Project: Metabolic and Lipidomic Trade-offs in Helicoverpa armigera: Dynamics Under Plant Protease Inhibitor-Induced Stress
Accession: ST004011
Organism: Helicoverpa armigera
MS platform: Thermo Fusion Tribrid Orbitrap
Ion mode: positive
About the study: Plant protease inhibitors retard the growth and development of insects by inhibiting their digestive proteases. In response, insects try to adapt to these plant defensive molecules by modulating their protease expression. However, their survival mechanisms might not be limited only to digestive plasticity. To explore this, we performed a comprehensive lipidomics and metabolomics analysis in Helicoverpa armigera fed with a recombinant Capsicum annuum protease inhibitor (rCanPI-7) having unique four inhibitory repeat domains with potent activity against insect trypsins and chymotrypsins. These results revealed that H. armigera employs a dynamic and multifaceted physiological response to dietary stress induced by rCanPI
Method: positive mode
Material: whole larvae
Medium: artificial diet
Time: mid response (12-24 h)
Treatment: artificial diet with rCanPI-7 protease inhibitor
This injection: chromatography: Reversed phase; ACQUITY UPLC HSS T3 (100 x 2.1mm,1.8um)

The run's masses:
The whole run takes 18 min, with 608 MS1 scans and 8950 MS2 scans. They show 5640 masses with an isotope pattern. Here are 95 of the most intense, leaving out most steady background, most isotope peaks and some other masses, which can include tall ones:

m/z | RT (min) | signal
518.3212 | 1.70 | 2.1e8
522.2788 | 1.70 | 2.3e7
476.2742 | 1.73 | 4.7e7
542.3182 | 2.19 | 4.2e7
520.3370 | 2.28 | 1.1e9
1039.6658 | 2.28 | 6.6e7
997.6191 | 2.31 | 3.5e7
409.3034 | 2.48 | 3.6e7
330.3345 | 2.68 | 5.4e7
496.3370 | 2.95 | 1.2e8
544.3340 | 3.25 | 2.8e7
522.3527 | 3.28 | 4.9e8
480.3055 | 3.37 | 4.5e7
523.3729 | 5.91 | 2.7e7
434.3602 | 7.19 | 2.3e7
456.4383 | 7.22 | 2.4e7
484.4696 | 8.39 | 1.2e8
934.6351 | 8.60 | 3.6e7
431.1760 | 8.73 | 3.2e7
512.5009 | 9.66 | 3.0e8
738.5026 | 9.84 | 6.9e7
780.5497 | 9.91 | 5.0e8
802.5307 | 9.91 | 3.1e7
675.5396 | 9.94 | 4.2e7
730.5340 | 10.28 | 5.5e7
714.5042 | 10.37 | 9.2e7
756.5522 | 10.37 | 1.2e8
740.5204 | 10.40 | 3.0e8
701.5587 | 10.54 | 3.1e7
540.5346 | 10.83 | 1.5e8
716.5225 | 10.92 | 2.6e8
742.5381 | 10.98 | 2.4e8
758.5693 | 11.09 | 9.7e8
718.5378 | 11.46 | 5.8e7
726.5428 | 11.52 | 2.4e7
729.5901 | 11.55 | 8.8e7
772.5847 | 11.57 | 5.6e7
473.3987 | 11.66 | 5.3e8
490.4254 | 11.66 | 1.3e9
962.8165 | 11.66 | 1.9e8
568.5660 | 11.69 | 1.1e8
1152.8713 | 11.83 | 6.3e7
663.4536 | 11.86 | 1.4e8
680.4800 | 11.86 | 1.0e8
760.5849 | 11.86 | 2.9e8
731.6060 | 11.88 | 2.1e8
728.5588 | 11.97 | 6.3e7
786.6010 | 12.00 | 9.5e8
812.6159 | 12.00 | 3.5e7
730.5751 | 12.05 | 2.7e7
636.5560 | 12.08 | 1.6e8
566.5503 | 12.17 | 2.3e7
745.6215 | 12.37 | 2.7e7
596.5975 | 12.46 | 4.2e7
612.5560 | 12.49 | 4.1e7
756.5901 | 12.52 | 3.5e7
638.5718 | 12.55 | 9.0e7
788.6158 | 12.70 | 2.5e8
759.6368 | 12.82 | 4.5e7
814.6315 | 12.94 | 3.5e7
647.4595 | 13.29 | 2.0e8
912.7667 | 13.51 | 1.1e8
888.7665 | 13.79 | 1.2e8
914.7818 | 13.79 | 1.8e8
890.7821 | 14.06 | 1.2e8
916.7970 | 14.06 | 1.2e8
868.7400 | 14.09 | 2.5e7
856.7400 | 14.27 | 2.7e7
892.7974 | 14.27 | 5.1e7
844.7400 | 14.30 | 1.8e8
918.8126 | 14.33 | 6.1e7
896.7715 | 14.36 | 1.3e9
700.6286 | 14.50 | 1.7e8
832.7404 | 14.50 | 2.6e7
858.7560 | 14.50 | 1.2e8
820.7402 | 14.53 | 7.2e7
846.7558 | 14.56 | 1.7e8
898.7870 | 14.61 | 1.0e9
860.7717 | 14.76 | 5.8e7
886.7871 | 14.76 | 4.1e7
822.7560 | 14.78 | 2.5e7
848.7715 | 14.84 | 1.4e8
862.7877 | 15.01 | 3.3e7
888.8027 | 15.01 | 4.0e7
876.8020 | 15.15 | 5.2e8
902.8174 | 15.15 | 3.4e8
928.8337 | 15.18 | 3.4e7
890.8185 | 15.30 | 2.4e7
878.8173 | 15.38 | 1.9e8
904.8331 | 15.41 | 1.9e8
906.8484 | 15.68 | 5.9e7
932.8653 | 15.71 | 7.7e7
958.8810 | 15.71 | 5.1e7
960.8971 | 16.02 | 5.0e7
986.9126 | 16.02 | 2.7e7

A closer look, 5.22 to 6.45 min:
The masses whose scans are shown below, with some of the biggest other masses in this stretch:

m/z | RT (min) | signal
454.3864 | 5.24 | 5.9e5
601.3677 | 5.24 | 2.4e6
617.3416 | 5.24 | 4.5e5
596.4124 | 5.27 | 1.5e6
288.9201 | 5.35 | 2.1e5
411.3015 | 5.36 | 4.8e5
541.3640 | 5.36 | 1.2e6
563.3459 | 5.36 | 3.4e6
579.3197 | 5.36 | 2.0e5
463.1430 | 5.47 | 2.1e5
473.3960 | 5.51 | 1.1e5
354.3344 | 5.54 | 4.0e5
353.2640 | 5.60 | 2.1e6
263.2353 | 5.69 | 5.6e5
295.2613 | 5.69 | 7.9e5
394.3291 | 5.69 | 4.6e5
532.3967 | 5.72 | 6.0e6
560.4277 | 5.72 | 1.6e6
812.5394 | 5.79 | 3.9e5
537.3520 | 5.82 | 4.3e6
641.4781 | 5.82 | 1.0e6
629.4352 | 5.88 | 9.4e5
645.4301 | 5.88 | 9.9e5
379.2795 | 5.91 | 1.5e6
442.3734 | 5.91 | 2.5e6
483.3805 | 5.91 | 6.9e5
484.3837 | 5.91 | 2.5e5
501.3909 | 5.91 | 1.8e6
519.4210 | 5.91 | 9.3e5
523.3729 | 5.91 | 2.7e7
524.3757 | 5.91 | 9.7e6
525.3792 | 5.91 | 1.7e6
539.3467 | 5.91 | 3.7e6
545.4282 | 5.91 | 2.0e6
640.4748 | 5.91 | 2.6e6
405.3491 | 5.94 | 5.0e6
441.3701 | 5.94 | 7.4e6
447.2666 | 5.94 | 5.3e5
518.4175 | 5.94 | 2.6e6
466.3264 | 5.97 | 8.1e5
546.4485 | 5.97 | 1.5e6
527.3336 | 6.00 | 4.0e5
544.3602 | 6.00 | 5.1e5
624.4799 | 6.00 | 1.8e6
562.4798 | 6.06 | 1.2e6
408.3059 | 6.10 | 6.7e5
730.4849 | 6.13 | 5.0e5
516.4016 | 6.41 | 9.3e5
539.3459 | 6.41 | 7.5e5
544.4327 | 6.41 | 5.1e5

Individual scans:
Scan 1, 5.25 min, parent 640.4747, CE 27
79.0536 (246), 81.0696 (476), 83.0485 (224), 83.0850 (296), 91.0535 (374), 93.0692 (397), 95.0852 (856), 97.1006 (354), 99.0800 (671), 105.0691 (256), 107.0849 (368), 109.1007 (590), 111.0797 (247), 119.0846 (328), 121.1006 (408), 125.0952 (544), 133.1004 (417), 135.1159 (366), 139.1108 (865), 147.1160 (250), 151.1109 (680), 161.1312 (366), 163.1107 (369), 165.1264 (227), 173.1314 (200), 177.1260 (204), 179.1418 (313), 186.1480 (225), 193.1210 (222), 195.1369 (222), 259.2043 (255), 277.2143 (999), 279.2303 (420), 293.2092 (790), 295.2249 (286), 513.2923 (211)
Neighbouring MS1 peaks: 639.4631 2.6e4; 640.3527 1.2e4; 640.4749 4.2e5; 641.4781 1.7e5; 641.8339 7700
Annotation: Fragments: 277.2143 C18H29O2+, 139.1108 C9H15O+. Ion formula probably C36H66NO8+. (p = 0.51)

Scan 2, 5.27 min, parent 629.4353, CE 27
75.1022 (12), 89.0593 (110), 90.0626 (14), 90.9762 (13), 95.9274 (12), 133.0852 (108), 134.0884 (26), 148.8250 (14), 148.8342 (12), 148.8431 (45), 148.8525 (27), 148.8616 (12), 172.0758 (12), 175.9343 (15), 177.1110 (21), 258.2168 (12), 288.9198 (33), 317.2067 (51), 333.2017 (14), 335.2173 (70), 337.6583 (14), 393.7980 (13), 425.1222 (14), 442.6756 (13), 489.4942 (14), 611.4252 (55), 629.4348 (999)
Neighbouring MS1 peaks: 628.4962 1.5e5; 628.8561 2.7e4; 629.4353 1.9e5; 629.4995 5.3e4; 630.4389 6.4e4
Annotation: Mass differences fit H2O to 611.4252. Ion C36H62NaO7+, likely [M+Na]+ of C36H62O7; structure open. This ion alone may not settle the call. (p = 0.81)

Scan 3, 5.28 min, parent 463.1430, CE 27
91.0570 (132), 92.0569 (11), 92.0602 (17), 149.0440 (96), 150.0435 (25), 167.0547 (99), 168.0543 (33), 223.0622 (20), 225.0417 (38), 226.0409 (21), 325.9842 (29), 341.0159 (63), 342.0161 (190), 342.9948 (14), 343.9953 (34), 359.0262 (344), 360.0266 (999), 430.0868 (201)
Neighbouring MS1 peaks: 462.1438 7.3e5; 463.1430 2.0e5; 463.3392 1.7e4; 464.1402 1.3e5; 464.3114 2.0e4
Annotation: Reads as siloxane background ion. This scan alone may not settle the call. (p = 0.93)

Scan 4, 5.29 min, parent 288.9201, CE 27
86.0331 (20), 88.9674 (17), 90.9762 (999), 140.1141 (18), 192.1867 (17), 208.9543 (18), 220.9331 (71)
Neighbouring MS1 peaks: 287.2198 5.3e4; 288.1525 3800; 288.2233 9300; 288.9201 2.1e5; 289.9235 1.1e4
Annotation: Reads as inorganic or metal-containing ion. (p = 0.65)

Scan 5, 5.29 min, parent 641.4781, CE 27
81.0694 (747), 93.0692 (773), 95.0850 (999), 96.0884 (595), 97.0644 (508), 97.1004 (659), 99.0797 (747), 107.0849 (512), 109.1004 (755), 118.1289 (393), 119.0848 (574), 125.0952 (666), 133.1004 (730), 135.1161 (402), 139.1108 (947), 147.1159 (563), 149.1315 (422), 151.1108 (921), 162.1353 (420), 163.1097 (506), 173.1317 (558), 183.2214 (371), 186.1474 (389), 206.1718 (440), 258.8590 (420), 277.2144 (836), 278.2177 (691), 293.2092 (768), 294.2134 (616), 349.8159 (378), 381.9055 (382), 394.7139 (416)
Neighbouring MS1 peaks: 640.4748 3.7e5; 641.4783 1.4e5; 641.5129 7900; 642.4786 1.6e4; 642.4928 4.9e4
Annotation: Assigned product ions: 277.2144 C18H29O2+, 151.1108 C10H15O+, 139.1108 C9H15O+, 95.0850 C7H11+. Ion formula probably C40H65O6+. (p = 0.54)

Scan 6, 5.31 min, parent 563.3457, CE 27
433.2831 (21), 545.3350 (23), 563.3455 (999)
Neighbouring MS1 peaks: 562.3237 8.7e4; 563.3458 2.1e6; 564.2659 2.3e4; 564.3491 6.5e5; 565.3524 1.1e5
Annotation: Mass differences fit H2O to 545.3350. Ion C29H52N2NaO5S+, likely [M+Na]+ of C29H52N2O5S; structure open. (p = 0.87) Class: Fatty Acyls. This ion alone may not settle the call.

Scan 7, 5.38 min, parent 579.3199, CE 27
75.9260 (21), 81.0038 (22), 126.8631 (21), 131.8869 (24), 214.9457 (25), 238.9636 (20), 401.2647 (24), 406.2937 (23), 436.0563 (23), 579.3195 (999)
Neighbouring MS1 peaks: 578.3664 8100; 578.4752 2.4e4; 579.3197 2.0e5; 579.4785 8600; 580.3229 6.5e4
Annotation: Elutes with scan 6, and together they fit one molecule, C29H52N2O5S, as [M+Na]+ there and [M+K]+ here. The ion is then C29H52KN2O5S+.

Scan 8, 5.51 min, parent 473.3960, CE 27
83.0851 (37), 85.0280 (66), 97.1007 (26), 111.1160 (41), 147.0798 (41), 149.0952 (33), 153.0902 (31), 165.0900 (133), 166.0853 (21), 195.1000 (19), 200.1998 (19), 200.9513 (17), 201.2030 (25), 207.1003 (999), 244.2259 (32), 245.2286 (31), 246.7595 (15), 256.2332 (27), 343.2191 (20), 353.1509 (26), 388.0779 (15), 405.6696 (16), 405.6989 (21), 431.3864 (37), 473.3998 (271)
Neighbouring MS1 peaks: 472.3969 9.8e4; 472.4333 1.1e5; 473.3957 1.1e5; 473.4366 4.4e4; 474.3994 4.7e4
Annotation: Fragments: 207.1003 C12H15O3+, 165.0900 C10H13O2+, 147.0798 C10H11O+, 111.1160 C8H15+, 85.0280 C4H5O2+. Tentatively alpha-TOCHOPHERYL ACETATE, CC(=O)Oc1c(C)c(C)c2c(c1C)CCC(C)(CCCC(C)CCCC(C)CCCC(C)C)O2 or a related isomer (C31H52O3, [M+H]+). (p = 0.68)

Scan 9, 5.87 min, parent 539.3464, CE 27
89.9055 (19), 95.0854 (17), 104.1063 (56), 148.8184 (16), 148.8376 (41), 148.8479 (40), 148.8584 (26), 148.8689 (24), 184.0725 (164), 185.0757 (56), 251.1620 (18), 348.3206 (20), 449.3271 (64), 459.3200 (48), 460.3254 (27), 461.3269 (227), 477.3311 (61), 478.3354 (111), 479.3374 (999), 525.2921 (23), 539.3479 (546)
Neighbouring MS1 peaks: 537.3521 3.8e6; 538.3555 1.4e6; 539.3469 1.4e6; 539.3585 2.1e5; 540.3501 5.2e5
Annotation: Ion formula probably C32H52KO4+. This ion alone may not settle the call. Some main peaks are unassigned, so the spectrum may be mixed.

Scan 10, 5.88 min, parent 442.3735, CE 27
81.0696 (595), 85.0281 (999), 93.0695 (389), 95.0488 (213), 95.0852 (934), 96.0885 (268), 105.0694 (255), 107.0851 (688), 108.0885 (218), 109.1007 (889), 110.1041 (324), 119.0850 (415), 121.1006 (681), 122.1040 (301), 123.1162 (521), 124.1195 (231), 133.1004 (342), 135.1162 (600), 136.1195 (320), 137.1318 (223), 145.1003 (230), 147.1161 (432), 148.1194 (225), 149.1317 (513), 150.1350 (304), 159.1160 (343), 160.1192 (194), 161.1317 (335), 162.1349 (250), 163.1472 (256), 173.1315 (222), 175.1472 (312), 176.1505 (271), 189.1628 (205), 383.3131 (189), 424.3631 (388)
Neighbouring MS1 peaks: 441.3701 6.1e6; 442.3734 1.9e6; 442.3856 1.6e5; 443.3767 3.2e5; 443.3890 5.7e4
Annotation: Mass differences fit H2O to 424.3631. Ion formula C30H49O2+; adduct and structure open. The selected precursor is its M+1 isotope peak. (p = 0.98)

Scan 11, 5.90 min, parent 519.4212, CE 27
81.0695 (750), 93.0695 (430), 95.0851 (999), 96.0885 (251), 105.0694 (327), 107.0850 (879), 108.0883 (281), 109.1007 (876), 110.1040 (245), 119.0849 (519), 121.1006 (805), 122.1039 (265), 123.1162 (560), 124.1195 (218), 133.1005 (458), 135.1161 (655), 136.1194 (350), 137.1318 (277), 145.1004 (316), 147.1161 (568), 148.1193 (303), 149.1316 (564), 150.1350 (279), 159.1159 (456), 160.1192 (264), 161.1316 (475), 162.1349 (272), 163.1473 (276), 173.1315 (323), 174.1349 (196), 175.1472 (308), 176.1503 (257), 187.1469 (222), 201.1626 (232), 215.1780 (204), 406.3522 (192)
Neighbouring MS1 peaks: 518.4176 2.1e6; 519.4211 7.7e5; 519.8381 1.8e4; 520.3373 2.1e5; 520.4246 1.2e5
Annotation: Ion C32H56NO4+, likely [M+NH4]+ of C32H52O4; structure open. The selected precursor is its M+1 isotope peak. (p = 0.91)

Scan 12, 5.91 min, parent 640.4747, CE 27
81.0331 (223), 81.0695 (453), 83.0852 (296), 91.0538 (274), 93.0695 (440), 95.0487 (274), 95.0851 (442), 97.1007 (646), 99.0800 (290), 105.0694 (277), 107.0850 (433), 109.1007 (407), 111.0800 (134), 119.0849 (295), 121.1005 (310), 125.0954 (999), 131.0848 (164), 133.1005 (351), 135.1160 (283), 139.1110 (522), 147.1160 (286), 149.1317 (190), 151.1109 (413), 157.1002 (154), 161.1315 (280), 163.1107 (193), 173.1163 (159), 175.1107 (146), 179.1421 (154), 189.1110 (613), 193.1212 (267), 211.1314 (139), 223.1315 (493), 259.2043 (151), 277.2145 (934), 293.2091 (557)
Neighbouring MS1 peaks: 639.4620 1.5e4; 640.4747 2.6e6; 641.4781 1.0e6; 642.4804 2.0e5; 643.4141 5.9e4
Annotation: Fragment formulas: 293.2091 C18H29O3+, 277.2145 C18H29O2+, 189.1110 C9H17O4+, 139.1110 C9H15O+, 125.0954 C8H13O+, 97.1007 C7H13+. Ion formula probably C36H66NO8+. (p = 0.51)

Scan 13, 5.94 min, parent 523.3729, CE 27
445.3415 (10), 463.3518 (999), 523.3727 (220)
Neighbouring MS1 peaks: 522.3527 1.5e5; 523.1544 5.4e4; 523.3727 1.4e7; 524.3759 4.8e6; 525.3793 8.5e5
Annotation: Mass differences fit C2H4O2 to 463.3518. Ion C32H52NaO4+, likely [M+Na]+ of C32H52O4; structure open. This scan alone may not settle the call. (p = 0.88)

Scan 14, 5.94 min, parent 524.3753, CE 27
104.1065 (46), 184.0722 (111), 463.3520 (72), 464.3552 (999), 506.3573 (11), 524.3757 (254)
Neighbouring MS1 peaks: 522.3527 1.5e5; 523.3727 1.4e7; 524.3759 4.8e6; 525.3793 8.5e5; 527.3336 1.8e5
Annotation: Mass differences fit C2H4O2 to 464.3552. Ion C32H52NaO4+, likely [M+Na]+ of C32H52O4; structure open. The selected precursor is its M+1 isotope peak. (p = 0.85)

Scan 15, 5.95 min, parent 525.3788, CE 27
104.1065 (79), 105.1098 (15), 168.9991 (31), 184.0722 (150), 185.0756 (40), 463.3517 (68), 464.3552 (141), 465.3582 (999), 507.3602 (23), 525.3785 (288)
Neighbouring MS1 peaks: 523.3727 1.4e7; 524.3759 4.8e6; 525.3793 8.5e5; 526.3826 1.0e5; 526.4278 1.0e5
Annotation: Mass differences fit C2H4O2 to 465.3582. Ion formula probably C32H52NaO4+. The selected precursor is its M+2 isotope peak.

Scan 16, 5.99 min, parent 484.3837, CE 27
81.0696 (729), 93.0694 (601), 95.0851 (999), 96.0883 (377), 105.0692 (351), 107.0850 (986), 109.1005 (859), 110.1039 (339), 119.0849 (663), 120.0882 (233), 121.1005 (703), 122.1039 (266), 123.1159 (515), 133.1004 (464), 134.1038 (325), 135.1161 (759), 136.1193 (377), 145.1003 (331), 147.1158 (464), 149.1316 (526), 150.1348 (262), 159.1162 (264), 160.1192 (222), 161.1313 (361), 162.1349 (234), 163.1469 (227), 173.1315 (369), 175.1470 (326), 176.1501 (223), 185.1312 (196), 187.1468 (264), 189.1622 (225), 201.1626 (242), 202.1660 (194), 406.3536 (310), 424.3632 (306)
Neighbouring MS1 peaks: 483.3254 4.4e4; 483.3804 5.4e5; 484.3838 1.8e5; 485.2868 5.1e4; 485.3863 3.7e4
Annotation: Mass differences fit C2H4O2 to 424.3632. Ion C32H51O3+, likely [M+H]+ of C32H50O3; structure open. The selected precursor is its M+1 isotope peak. (p = 0.85)

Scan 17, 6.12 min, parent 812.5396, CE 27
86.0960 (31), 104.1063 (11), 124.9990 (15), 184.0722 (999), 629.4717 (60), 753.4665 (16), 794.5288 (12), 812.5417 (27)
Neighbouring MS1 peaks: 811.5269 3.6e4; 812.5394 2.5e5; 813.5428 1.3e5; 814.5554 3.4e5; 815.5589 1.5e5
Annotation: Ion formula C44H79NO10P+; adduct and structure open. This scan alone may not settle the call. (p = 0.94)

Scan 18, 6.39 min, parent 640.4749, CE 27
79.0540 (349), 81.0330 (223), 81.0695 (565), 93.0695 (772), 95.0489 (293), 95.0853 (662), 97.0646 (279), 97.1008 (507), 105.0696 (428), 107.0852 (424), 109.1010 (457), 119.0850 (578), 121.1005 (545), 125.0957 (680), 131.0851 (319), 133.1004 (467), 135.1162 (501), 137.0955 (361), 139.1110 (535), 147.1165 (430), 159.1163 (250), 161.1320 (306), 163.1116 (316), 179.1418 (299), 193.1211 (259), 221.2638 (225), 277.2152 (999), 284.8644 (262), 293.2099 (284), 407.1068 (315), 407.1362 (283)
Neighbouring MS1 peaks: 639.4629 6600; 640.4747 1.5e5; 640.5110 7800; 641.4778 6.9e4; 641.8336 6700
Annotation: Fragments: 277.2152 C18H29O2+, 125.0957 C8H13O+, 95.0853 C7H11+, 93.0695 C7H9+. Ion C36H66NO8+, likely [M+NH4]+ of C36H62O8; structure open. (p = 0.71)

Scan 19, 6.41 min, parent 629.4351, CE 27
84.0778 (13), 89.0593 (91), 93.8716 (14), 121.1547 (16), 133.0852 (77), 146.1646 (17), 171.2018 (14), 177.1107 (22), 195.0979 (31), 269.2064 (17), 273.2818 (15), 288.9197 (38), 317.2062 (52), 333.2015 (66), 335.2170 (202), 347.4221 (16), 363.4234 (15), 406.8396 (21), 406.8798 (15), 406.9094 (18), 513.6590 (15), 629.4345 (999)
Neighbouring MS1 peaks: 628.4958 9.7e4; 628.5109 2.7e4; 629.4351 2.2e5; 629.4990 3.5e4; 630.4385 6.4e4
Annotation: Ion C36H62NaO7+, likely [M+Na]+ of C36H62O7; structure open. This scan alone may not settle the call. (p = 0.72)

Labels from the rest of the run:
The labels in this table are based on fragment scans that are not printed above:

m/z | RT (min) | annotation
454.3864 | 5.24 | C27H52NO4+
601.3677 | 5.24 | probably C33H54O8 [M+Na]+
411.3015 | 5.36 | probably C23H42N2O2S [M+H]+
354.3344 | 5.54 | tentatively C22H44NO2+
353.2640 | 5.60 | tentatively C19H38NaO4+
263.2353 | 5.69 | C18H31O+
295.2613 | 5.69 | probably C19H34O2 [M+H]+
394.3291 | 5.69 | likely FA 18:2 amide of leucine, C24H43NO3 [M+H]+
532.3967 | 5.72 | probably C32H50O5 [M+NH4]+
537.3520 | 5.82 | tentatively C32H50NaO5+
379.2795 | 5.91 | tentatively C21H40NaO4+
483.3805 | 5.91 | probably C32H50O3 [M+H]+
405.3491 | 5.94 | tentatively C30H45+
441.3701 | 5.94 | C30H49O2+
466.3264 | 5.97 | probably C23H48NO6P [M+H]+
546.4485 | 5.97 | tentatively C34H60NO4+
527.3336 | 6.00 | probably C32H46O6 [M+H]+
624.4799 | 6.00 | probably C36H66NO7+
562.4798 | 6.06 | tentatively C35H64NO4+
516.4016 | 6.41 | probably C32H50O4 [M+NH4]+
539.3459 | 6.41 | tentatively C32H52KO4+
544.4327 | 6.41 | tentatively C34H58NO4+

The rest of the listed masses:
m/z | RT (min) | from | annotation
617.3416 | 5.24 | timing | probably [M+K]+ of the molecule that gives 601.3677 (C33H54O8)
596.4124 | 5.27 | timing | probably [M+NH4]+ of the molecule that gives 601.3677 (C33H54O8)
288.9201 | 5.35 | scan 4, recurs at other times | probably an inorganic or metal-containing ion (perhaps background, or a peak's tail)
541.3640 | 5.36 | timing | probably [M+H]+ of the molecule that gives 563.3459 (C29H52N2O5S)
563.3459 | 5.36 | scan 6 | probably C29H52N2O5S [M+Na]+
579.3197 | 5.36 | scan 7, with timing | probably [M+K]+ of the molecule that gives 563.3459 (C29H52N2O5S)
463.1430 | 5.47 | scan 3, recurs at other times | probably a siloxane background ion (perhaps background, or a peak's tail)
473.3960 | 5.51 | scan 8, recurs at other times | tentatively alpha-TOCHOPHERYL ACETATE or an isomer, C31H52O3 [M+H]+ (perhaps background, or a peak's tail)
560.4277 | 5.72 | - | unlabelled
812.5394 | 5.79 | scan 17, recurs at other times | probably C44H79NO10P+ (perhaps background, or a peak's tail)
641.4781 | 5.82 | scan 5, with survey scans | probably an isotope peak of 640.4748, and not the ion that its scan alone suggests
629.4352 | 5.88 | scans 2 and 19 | probably C36H62O7 [M+Na]+
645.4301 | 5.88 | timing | probably [M+Na]+ of the molecule that gives 640.4748 (C36H62O8)
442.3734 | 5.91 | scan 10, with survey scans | probably an isotope peak of 441.3701
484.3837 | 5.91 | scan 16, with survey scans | probably an isotope peak of 483.3805
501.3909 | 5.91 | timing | probably [M+H]+ of the molecule that gives 523.3729 (C32H52O4)
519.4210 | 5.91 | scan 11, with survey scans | probably an isotope peak of 518.4175
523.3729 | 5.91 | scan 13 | probably C32H52O4 [M+Na]+
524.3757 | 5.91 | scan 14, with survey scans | probably an isotope peak of 523.3729
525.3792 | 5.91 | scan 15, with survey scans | probably an isotope peak of 523.3729
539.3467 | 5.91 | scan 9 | tentatively C32H52KO4+ (the spectrum may be mixed)
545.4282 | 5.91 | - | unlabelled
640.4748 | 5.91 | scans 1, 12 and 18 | probably C36H62O8 [M+NH4]+
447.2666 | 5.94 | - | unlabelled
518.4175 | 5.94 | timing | probably [M+NH4]+ of the molecule that gives 523.3729 (C32H52O4)
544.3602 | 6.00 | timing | probably [M+NH4]+ of the molecule that gives 527.3336 (C32H46O6)
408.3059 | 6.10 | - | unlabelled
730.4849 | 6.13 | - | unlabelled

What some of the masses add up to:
- At 5.24 min, 3 masses probably come from one molecule, C33H54O8: 601.3677 [M+Na]+, 596.4124 [M+NH4]+ and 617.3416 [M+K]+.
- At 5.36 min, 3 masses probably come from one molecule, C29H52N2O5S: 563.3459 [M+Na]+, 541.3640 [M+H]+ and 579.3197 [M+K]+.
- At 5.91 min, 3 masses probably come from one molecule, C32H52O4: 523.3729 [M+Na]+, 501.3909 [M+H]+ and 518.4175 [M+NH4]+.
- At 5.91 min, 2 masses probably come from one molecule, C36H62O8: 640.4748 [M+NH4]+ and 645.4301 [M+Na]+.
- At 6.00 min, 2 masses probably come from one molecule, C32H46O6: 527.3336 [M+H]+ and 544.3602 [M+NH4]+.